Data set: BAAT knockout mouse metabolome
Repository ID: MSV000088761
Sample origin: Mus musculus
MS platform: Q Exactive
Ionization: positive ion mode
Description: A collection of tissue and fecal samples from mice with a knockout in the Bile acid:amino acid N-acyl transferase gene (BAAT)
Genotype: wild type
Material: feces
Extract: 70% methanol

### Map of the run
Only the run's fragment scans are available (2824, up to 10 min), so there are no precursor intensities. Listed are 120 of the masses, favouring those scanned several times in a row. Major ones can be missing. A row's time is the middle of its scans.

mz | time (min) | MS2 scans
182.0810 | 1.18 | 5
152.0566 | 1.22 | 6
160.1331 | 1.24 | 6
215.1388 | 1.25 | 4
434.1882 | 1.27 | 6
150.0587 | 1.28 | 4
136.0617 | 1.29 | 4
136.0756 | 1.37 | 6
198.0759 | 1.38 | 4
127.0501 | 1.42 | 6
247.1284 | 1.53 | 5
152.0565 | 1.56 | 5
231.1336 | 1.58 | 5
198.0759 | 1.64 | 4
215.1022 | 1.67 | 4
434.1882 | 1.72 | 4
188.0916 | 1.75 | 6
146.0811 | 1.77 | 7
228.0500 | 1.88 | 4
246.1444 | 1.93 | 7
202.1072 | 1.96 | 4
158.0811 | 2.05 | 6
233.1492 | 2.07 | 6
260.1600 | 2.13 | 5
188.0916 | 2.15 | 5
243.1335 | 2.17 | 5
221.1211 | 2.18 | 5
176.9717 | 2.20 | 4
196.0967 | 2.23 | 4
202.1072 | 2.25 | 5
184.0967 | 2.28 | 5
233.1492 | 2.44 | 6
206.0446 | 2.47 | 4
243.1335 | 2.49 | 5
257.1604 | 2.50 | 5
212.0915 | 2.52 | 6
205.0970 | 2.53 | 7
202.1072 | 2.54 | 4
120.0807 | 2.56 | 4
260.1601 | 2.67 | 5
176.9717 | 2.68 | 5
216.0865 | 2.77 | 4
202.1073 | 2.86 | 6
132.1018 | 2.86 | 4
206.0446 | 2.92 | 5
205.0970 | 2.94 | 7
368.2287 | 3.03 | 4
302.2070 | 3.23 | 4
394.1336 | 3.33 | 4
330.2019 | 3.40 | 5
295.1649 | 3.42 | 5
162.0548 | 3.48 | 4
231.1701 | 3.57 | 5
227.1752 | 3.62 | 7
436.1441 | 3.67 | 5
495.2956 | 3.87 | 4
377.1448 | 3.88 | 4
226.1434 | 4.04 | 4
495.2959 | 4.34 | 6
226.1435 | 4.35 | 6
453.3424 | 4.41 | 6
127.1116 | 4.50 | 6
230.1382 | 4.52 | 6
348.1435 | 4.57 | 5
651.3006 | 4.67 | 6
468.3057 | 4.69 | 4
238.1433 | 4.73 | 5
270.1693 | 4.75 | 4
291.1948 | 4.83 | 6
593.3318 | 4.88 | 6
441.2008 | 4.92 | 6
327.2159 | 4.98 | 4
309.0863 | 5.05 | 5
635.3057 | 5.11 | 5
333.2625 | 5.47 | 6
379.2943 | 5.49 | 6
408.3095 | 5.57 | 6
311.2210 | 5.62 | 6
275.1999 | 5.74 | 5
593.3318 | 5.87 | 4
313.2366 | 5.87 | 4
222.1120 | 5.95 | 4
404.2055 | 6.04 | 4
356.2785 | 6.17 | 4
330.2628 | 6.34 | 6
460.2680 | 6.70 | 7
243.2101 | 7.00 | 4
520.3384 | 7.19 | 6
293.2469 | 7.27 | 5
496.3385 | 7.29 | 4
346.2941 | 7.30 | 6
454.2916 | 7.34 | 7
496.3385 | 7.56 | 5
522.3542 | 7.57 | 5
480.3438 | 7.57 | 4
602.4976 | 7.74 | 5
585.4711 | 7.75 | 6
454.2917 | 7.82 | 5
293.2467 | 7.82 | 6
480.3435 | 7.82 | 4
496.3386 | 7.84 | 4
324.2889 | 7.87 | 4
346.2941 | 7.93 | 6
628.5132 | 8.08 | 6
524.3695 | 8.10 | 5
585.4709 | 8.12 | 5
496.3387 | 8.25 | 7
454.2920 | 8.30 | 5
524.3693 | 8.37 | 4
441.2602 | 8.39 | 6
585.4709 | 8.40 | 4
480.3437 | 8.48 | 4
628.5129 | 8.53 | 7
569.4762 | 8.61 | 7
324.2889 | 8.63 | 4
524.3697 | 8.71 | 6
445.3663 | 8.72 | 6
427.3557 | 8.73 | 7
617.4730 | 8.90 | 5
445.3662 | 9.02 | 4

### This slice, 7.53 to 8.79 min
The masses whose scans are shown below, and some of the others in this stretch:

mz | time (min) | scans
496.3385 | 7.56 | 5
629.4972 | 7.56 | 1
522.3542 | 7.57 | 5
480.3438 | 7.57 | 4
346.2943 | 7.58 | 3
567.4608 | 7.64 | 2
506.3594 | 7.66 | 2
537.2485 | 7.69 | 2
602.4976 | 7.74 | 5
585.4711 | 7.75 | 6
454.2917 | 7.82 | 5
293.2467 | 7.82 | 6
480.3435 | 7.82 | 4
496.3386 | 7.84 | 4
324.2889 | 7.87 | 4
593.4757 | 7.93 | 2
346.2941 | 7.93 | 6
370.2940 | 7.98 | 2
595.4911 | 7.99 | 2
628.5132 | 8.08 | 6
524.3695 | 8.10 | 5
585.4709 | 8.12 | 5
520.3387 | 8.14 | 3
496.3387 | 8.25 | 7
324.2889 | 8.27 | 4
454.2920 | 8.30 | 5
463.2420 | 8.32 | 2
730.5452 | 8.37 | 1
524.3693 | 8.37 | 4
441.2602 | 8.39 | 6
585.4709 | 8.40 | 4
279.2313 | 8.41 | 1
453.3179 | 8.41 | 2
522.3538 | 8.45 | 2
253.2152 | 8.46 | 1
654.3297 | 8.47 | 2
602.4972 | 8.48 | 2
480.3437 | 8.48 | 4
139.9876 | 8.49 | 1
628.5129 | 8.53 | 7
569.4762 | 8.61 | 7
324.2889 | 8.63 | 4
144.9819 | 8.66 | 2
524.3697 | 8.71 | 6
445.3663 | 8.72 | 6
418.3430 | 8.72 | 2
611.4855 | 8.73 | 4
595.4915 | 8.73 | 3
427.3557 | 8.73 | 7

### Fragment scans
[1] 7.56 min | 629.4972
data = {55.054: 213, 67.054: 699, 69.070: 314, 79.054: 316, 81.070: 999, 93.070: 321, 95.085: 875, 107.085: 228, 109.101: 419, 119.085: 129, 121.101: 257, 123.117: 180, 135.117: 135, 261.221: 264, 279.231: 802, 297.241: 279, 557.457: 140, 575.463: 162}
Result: Composition C36H69O8+; not identified further. (p = 0.92). Likely class: Fatty Acyls.
Peak assignments:
55.054 = C4H7+
67.054 = C5H7+
69.070 = C5H9+
79.054 = C6H7+
81.070 = C6H9+
93.070 = C7H9+
95.085 = C7H11+
107.085 = C8H11+
109.101 = C8H13+
119.085 = C9H11+
121.101 = C9H13+
123.117 = C9H15+
135.117 = C10H15+
261.221 = C18H29O+
279.231 = C18H31O2+
297.241 = C18H33O3+
557.457 = C36H61O4+

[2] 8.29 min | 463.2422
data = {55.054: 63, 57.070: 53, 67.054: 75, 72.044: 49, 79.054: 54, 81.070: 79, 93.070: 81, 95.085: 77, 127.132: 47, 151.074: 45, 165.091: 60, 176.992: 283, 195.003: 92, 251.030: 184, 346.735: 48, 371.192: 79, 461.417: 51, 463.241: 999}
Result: Likely the lipid LPG O-14:1 (C20H41O8P, [M+Na]+). (p = 0.70).
Peak assignments:
55.054 = C4H7+
57.070 = C4H9+
67.054 = C5H7+
79.054 = C6H7+
81.070 = C6H9+
93.070 = C7H9+
95.085 = C7H11+
151.074 = C9H11O2+
165.091 = C10H13O2+
176.992 = C3H7NaO5P+
195.003 = C3H9NaO6P+
463.241 = C20H41NaO8P+ (precursor)

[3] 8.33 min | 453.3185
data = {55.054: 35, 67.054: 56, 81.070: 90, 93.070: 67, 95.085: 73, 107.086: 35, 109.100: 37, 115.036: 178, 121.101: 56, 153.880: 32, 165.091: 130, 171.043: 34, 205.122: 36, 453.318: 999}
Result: Tentatively Sorbitan stearate, CCCCCCCCCCCCCCCCCC(=O)OCC(O)C1OCC(O)C1O or a related isomer (C24H46O6, [M+Na]+). This scan alone may not settle the call. (p = 0.50).
Peak assignments:
55.054 = C4H7+
67.054 = C5H7+
81.070 = C6H9+
93.070 = C7H9+
95.085 = C7H11+
107.086 = C8H11+
109.100 = C8H13+
115.036 = C3H8NaO3+
121.101 = C9H13+
165.091 = C10H13O2+
205.122 = C13H17O2+
453.318 = C24H46NaO6+ (precursor)

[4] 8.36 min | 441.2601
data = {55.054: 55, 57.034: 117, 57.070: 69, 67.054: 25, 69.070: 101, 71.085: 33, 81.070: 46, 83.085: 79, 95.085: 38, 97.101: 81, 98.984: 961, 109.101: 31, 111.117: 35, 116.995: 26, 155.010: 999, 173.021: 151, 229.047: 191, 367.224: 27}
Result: Comes out with scan 2, and together they fit one molecule, C20H41O8P, as [M+Na]+ there and [M+H]+ here. Tentatively the lipid LPG O-14:1 (C20H41O8P, [M+H]+). (p = 0.63).
Peak assignments:
55.054 = C4H7+
57.034 = C3H5O+
57.070 = C4H9+
69.070 = C5H9+
81.070 = C6H9+
83.085 = C6H11+
97.101 = C7H13+
98.984 = H4O4P+
155.010 = C3H8O5P+
173.021 = C3H10O6P+
229.047 = C6H14O7P+

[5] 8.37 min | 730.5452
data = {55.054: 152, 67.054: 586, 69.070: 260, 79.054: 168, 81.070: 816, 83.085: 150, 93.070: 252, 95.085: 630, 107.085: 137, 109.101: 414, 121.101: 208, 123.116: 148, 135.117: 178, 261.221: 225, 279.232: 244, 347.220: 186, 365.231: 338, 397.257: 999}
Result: Ion C40H76NO10+, likely [M+NH4]+ of C40H72O10; structure open. (p = 0.91).
Peak assignments:
55.054 = C4H7+
67.054 = C5H7+
69.070 = C5H9+
79.054 = C6H7+
81.070 = C6H9+
83.085 = C6H11+
93.070 = C7H9+
95.085 = C7H11+
107.085 = C8H11+
109.101 = C8H13+
121.101 = C9H13+
123.116 = C9H15+
135.117 = C10H15+
261.221 = C18H29O+
279.232 = C18H31O2+
347.220 = C21H31O4+
365.231 = C21H33O5+
397.257 = C22H37O6+

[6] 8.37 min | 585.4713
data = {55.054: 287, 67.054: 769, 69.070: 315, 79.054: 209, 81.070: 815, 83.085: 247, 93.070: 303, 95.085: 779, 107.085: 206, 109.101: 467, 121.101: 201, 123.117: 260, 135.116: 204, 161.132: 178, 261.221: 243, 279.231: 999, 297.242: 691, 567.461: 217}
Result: Best ion formula, uncertain: C34H65O7+.
Peak assignments:
55.054 = C4H7+
67.054 = C5H7+
69.070 = C5H9+
79.054 = C6H7+
81.070 = C6H9+
83.085 = C6H11+
93.070 = C7H9+
95.085 = C7H11+
107.085 = C8H11+
109.101 = C8H13+
121.101 = C9H13+
123.117 = C9H15+
135.116 = C10H15+
161.132 = C12H17+
261.221 = C18H29O+
279.231 = C18H31O2+
297.242 = C18H33O3+
567.461 = C34H63O6+ (loss of H2O)

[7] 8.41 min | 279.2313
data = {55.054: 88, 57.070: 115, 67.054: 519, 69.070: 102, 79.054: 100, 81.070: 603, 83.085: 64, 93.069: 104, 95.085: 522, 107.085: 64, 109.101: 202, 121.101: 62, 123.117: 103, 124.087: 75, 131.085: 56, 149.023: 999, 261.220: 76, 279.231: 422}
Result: Composition C18H31O2+; not identified further. (p = 1.00). Likely class: Fatty Acyls.
Peak assignments:
55.054 = C4H7+
57.070 = C4H9+
67.054 = C5H7+
69.070 = C5H9+
79.054 = C6H7+
81.070 = C6H9+
83.085 = C6H11+
93.069 = C7H9+
95.085 = C7H11+
107.085 = C8H11+
109.101 = C8H13+
121.101 = C9H13+
123.117 = C9H15+
131.085 = C10H11+
261.220 = C18H29O+ (loss of H2O)
279.231 = C18H31O2+ (precursor)

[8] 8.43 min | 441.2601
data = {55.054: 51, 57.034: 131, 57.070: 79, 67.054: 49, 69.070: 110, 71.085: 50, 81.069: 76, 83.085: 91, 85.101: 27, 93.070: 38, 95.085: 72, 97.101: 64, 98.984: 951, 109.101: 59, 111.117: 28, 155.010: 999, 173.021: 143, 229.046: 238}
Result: Comes out with scan 2, and together they fit one molecule, C20H41O8P, as [M+Na]+ there and [M+H]+ here. Tentatively the lipid LPG O-14:1 (C20H41O8P, [M+H]+). (p = 0.63).
Peak assignments:
55.054 = C4H7+
57.034 = C3H5O+
57.070 = C4H9+
67.054 = C5H7+
69.070 = C5H9+
71.085 = C5H11+
81.069 = C6H9+
83.085 = C6H11+
95.085 = C7H11+
97.101 = C7H13+
98.984 = H4O4P+
109.101 = C8H13+
155.010 = C3H8O5P+
173.021 = C3H10O6P+
229.046 = C6H14O7P+

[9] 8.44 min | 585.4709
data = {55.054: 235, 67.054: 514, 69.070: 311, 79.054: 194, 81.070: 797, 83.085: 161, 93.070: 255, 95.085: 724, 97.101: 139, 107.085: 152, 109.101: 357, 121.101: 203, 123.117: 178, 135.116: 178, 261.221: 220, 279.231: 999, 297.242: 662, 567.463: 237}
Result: Best ion formula, uncertain: C34H65O7+.
Peak assignments:
55.054 = C4H7+
67.054 = C5H7+
69.070 = C5H9+
79.054 = C6H7+
81.070 = C6H9+
83.085 = C6H11+
93.070 = C7H9+
95.085 = C7H11+
97.101 = C7H13+
107.085 = C8H11+
109.101 = C8H13+
121.101 = C9H13+
123.117 = C9H15+
135.116 = C10H15+
261.221 = C18H29O+
279.231 = C18H31O2+
297.242 = C18H33O3+
567.463 = C34H63O6+ (loss of H2O)

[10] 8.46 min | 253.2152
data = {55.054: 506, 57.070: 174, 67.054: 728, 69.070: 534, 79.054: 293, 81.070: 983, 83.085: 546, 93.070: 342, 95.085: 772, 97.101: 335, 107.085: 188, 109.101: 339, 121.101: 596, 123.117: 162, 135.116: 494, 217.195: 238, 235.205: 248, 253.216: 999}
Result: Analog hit: FA 18:1;O2 | [M+H-H2O]+ | delta -44.0262 | -C2H4O. Ion formula C16H29O2+. The scaffold is a hypothesis.
Peak assignments:
55.054 = C4H7+
57.070 = C4H9+
67.054 = C5H7+
69.070 = C5H9+
79.054 = C6H7+
81.070 = C6H9+
83.085 = C6H11+
93.070 = C7H9+
95.085 = C7H11+
97.101 = C7H13+
107.085 = C8H11+
109.101 = C8H13+
121.101 = C9H13+
123.117 = C9H15+
135.116 = C10H15+
217.195 = C16H25+ (loss of 2 H2O)
235.205 = C16H27O+ (loss of H2O)
253.216 = C16H29O2+ (precursor)

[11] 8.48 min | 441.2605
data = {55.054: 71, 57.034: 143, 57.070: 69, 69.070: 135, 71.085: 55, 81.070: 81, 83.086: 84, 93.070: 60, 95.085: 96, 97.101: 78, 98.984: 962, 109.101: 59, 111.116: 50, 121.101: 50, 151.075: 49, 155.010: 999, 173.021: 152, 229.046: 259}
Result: Comes out with scan 2, and the two masses fit one molecule, C20H41O8P, as [M+Na]+ there and [M+H]+ here. Tentatively the lipid LPG O-14:1 (C20H41O8P, [M+H]+). (p = 0.63).
Peak assignments:
55.054 = C4H7+
57.034 = C3H5O+
57.070 = C4H9+
69.070 = C5H9+
71.085 = C5H11+
81.070 = C6H9+
83.086 = C6H11+
93.070 = C7H9+
95.085 = C7H11+
97.101 = C7H13+
98.984 = H4O4P+
109.101 = C8H13+
111.116 = C8H15+
121.101 = C9H13+
151.075 = C9H11O2+
155.010 = C3H8O5P+
173.021 = C3H10O6P+
229.046 = C6H14O7P+

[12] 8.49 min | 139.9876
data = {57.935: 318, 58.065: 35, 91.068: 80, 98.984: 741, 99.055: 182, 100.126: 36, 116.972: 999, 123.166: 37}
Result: Likely inorganic or metal-containing ion. This scan alone may not settle the call. (p = 0.78)

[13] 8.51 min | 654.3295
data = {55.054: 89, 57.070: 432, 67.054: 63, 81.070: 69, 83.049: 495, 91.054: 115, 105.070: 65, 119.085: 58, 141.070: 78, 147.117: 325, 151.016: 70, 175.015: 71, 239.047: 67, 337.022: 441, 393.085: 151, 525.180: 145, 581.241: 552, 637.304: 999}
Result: Tentatively CC(C)(C)c1ccc(OP2(=O)OCC3(CO2)COP(=O)(Oc2ccc(C(C)(C)C)cc2C(C)(C)C)OC3)c(C(C)(C)C)c1 (C33H50O8P2, [M+NH4]+). (p = 0.51).
Candidates for C33H50O8P2 [M+NH4]+, with the chance of each:
CC(C)(C)c1ccc(OP2(=O)OCC3(CO2)COP(=O)(Oc2ccc(C(C)(C)C)cc2C(C)(C)C)OC3)c(C(C)(C)C)c1, p=51%
not listed, p=49%
Peak assignments:
55.054 = C4H7+
57.070 = C4H9+
67.054 = C5H7+
81.070 = C6H9+
83.049 = C5H7O+
91.054 = C7H7+
105.070 = C8H9+
119.085 = C9H11+
141.070 = C11H9+
147.117 = C11H15+
151.016 = C4H8O4P+
175.015 = C6H8O4P+
239.047 = C11H12O4P+
337.022 = C11H15O8P2+
393.085 = C15H23O8P2+
525.180 = C25H35O8P2+
581.241 = C29H43O8P2+ (loss of C4H11N)
637.304 = C33H51O8P2+ (loss of NH3)

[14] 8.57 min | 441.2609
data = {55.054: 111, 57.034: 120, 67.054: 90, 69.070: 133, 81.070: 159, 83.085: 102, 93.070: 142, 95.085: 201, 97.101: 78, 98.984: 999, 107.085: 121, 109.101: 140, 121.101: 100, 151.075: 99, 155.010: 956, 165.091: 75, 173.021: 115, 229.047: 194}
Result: This mass peaks at the same time as that of scan 2, and the two masses fit one molecule, C20H41O8P, as [M+Na]+ there and [M+H]+ here. Tentatively the lipid LPG O-14:1 (C20H41O8P, [M+H]+). (p = 0.61).
Peak assignments:
55.054 = C4H7+
57.034 = C3H5O+
67.054 = C5H7+
69.070 = C5H9+
81.070 = C6H9+
83.085 = C6H11+
93.070 = C7H9+
95.085 = C7H11+
97.101 = C7H13+
98.984 = H4O4P+
107.085 = C8H11+
109.101 = C8H13+
121.101 = C9H13+
151.075 = C9H11O2+
155.010 = C3H8O5P+
165.091 = C10H13O2+
173.021 = C3H10O6P+
229.047 = C6H14O7P+

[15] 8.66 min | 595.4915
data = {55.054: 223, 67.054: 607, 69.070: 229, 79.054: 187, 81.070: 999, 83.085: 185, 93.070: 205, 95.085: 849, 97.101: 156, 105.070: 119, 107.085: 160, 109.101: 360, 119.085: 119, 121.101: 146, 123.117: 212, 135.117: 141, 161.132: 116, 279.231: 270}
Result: Best ion formula, uncertain: C36H67O6+.
Peak assignments:
55.054 = C4H7+
67.054 = C5H7+
69.070 = C5H9+
79.054 = C6H7+
81.070 = C6H9+
83.085 = C6H11+
93.070 = C7H9+
95.085 = C7H11+
97.101 = C7H13+
105.070 = C8H9+
107.085 = C8H11+
109.101 = C8H13+
119.085 = C9H11+
121.101 = C9H13+
123.117 = C9H15+
135.117 = C10H15+
161.132 = C12H17+
279.231 = C18H31O2+

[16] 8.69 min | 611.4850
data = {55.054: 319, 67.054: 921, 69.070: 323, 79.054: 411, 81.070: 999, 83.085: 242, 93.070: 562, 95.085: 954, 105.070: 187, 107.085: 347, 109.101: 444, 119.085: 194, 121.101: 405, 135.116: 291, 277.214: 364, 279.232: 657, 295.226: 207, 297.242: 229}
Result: Best ion formula, uncertain: C36H67O7+. (p = 0.77).
Candidates for C36H68O8 [M+H-H2O]+, with the chance of each:
CCCCCC=CCC(O)C(O)CCCCCCCC(=O)OC(CCCCCCCC(=O)O)C(O)CCCCCCCCO (in silico), p=7%
CCCCCC=CCC(O)C(O)CCCCCCCC(=O)OC(CCCCCCCC(=O)O)C(O)CC(O)CCCCCC (in silico), p=6%
not listed, p=87%
Peak assignments:
55.054 = C4H7+
67.054 = C5H7+
69.070 = C5H9+
79.054 = C6H7+
81.070 = C6H9+
83.085 = C6H11+
93.070 = C7H9+
95.085 = C7H11+
105.070 = C8H9+
107.085 = C8H11+
109.101 = C8H13+
119.085 = C9H11+
121.101 = C9H13+
135.116 = C10H15+
279.232 = C18H31O2+
295.226 = C18H31O3+
297.242 = C18H33O3+

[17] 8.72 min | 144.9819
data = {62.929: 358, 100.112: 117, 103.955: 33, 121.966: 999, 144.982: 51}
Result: Likely inorganic or metal-containing ion. (p = 0.80)

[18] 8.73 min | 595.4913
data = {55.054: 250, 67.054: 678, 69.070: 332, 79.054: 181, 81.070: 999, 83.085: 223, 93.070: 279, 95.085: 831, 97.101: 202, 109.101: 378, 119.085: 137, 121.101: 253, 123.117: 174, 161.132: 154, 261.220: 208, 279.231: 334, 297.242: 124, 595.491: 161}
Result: Best ion formula, uncertain: C36H67O6+.
Peak assignments:
55.054 = C4H7+
67.054 = C5H7+
69.070 = C5H9+
79.054 = C6H7+
81.070 = C6H9+
83.085 = C6H11+
93.070 = C7H9+
95.085 = C7H11+
97.101 = C7H13+
109.101 = C8H13+
119.085 = C9H11+
121.101 = C9H13+
123.117 = C9H15+
161.132 = C12H17+
261.220 = C18H29O+
279.231 = C18H31O2+
297.242 = C18H33O3+
595.491 = C36H67O6+ (precursor)

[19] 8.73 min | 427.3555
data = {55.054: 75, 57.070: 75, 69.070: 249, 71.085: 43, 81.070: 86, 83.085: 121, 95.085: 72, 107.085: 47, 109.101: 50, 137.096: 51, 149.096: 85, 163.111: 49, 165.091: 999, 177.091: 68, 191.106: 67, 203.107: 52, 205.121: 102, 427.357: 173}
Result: Ion C29H47O2+, likely [M+H]+ of C29H46O2; structure open. (p = 0.85). Likely class: Prenol lipids.
Candidates for C29H46O2 [M+H]+, with the chance of each:
CC(C)=CCCC(C)=CCCC(C)CCCC1(C)CCc2c(C)c(O)c(C)c(C)c2O1, p=49%
not listed, p=51%
Peak assignments:
55.054 = C4H7+
57.070 = C4H9+
69.070 = C5H9+
71.085 = C5H11+
81.070 = C6H9+
83.085 = C6H11+
95.085 = C7H11+
107.085 = C8H11+
109.101 = C8H13+
137.096 = C9H13O+
149.096 = C10H13O+
163.111 = C11H15O+
165.091 = C10H13O2+
177.091 = C11H13O2+
191.106 = C12H15O2+
203.107 = C13H15O2+
427.357 = C29H47O2+ (precursor)

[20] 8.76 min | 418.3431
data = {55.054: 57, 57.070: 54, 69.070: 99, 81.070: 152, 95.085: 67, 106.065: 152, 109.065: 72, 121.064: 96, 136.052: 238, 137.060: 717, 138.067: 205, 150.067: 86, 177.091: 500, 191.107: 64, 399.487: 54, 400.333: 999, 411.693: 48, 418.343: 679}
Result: Precursor loses H2O to 400.333. Formula candidates: C25H44N3O2+, score 0.59; C24H49ClNO2+, score 0.09. The first would be C25H43N3O2 as [M+H]+. Assuming C25H44N3O2+: fragment formulas: 400.333 C25H42N3O+, 191.107 C12H15O2+, 177.091 C11H13O2+, 137.060 C8H9O2+, 121.064 C8H9O+, 109.065 C7H9O+, 106.065 C7H8N+, 95.085 C7H11+, 81.070 C6H9+, 69.070 C5H9+, 57.070 C4H9+, 55.054 C4H7+.

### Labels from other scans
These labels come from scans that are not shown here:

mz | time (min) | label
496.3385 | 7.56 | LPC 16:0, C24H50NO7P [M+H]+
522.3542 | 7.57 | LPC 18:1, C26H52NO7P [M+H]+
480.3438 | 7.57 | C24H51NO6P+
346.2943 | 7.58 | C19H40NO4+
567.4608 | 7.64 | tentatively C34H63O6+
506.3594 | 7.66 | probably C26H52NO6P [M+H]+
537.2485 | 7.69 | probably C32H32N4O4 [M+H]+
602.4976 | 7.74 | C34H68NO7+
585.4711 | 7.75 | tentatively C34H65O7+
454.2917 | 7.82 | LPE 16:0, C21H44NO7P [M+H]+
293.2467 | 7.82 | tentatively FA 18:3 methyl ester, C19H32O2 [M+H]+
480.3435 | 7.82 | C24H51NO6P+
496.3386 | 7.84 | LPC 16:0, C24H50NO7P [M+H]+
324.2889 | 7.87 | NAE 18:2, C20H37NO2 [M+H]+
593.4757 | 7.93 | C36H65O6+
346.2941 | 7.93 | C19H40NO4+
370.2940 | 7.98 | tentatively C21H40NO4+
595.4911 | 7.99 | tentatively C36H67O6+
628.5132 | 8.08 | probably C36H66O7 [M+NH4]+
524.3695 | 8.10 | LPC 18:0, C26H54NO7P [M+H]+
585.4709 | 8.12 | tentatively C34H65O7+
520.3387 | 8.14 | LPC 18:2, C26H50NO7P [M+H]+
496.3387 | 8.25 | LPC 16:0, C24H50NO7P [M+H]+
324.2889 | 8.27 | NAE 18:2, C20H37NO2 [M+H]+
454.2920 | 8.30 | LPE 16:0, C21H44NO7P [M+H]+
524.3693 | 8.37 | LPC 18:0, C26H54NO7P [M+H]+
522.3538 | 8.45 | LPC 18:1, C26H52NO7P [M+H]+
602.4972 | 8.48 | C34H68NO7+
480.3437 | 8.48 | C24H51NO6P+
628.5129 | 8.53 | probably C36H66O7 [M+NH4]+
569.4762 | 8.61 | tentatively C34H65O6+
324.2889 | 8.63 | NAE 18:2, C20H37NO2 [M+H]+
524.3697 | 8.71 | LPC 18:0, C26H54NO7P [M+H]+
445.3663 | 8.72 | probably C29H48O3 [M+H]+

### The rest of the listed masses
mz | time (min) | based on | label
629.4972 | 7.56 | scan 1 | C36H69O8+
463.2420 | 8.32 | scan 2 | likely LPG O-14:1, C20H41O8P [M+Na]+
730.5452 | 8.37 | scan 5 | probably C40H72O10 [M+NH4]+
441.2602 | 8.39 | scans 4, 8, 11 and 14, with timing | probably [M+H]+ of the molecule that gives 463.2420 (likely LPG O-14:1)
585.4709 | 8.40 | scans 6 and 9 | tentatively C34H65O7+
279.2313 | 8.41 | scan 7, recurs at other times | C18H31O2+ (perhaps background, or a peak's tail)
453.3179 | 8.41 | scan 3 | tentatively Sorbitan stearate or an isomer, C24H46O6 [M+Na]+, usually a lab contaminant
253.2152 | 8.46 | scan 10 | C16H29O2+
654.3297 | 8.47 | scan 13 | tentatively CC(C)(C)c1ccc(OP2(=O)OCC3(CO2)COP(=O)(Oc2ccc(C(C)(C)C)cc2C(C)(C)C)OC3)c(C(C)(C)C)c1, C33H50O8P2 [M+NH4]+, usually a lab contaminant
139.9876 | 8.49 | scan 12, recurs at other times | probably an inorganic or metal-containing ion (perhaps background, or a peak's tail)
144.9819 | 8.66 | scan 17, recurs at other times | probably an inorganic or metal-containing ion (perhaps background, or a peak's tail)
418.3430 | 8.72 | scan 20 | not assigned
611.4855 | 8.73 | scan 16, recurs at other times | tentatively C36H67O7+ (perhaps background, or a peak's tail)
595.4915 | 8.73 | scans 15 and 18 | tentatively C36H67O6+
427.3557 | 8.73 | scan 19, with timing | probably [M+H-H2O]+ of the molecule that gives 445.3663 (C29H48O3)

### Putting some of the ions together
- At 8.32 min, 2 masses probably come from one molecule, likely LPG O-14:1 (C20H41O8P): 463.2420 [M+Na]+ and 441.2602 [M+H]+.
- At 8.72 min, 2 masses probably come from one molecule, C29H48O3: 445.3663 [M+H]+ and 427.3557 [M+H-H2O]+.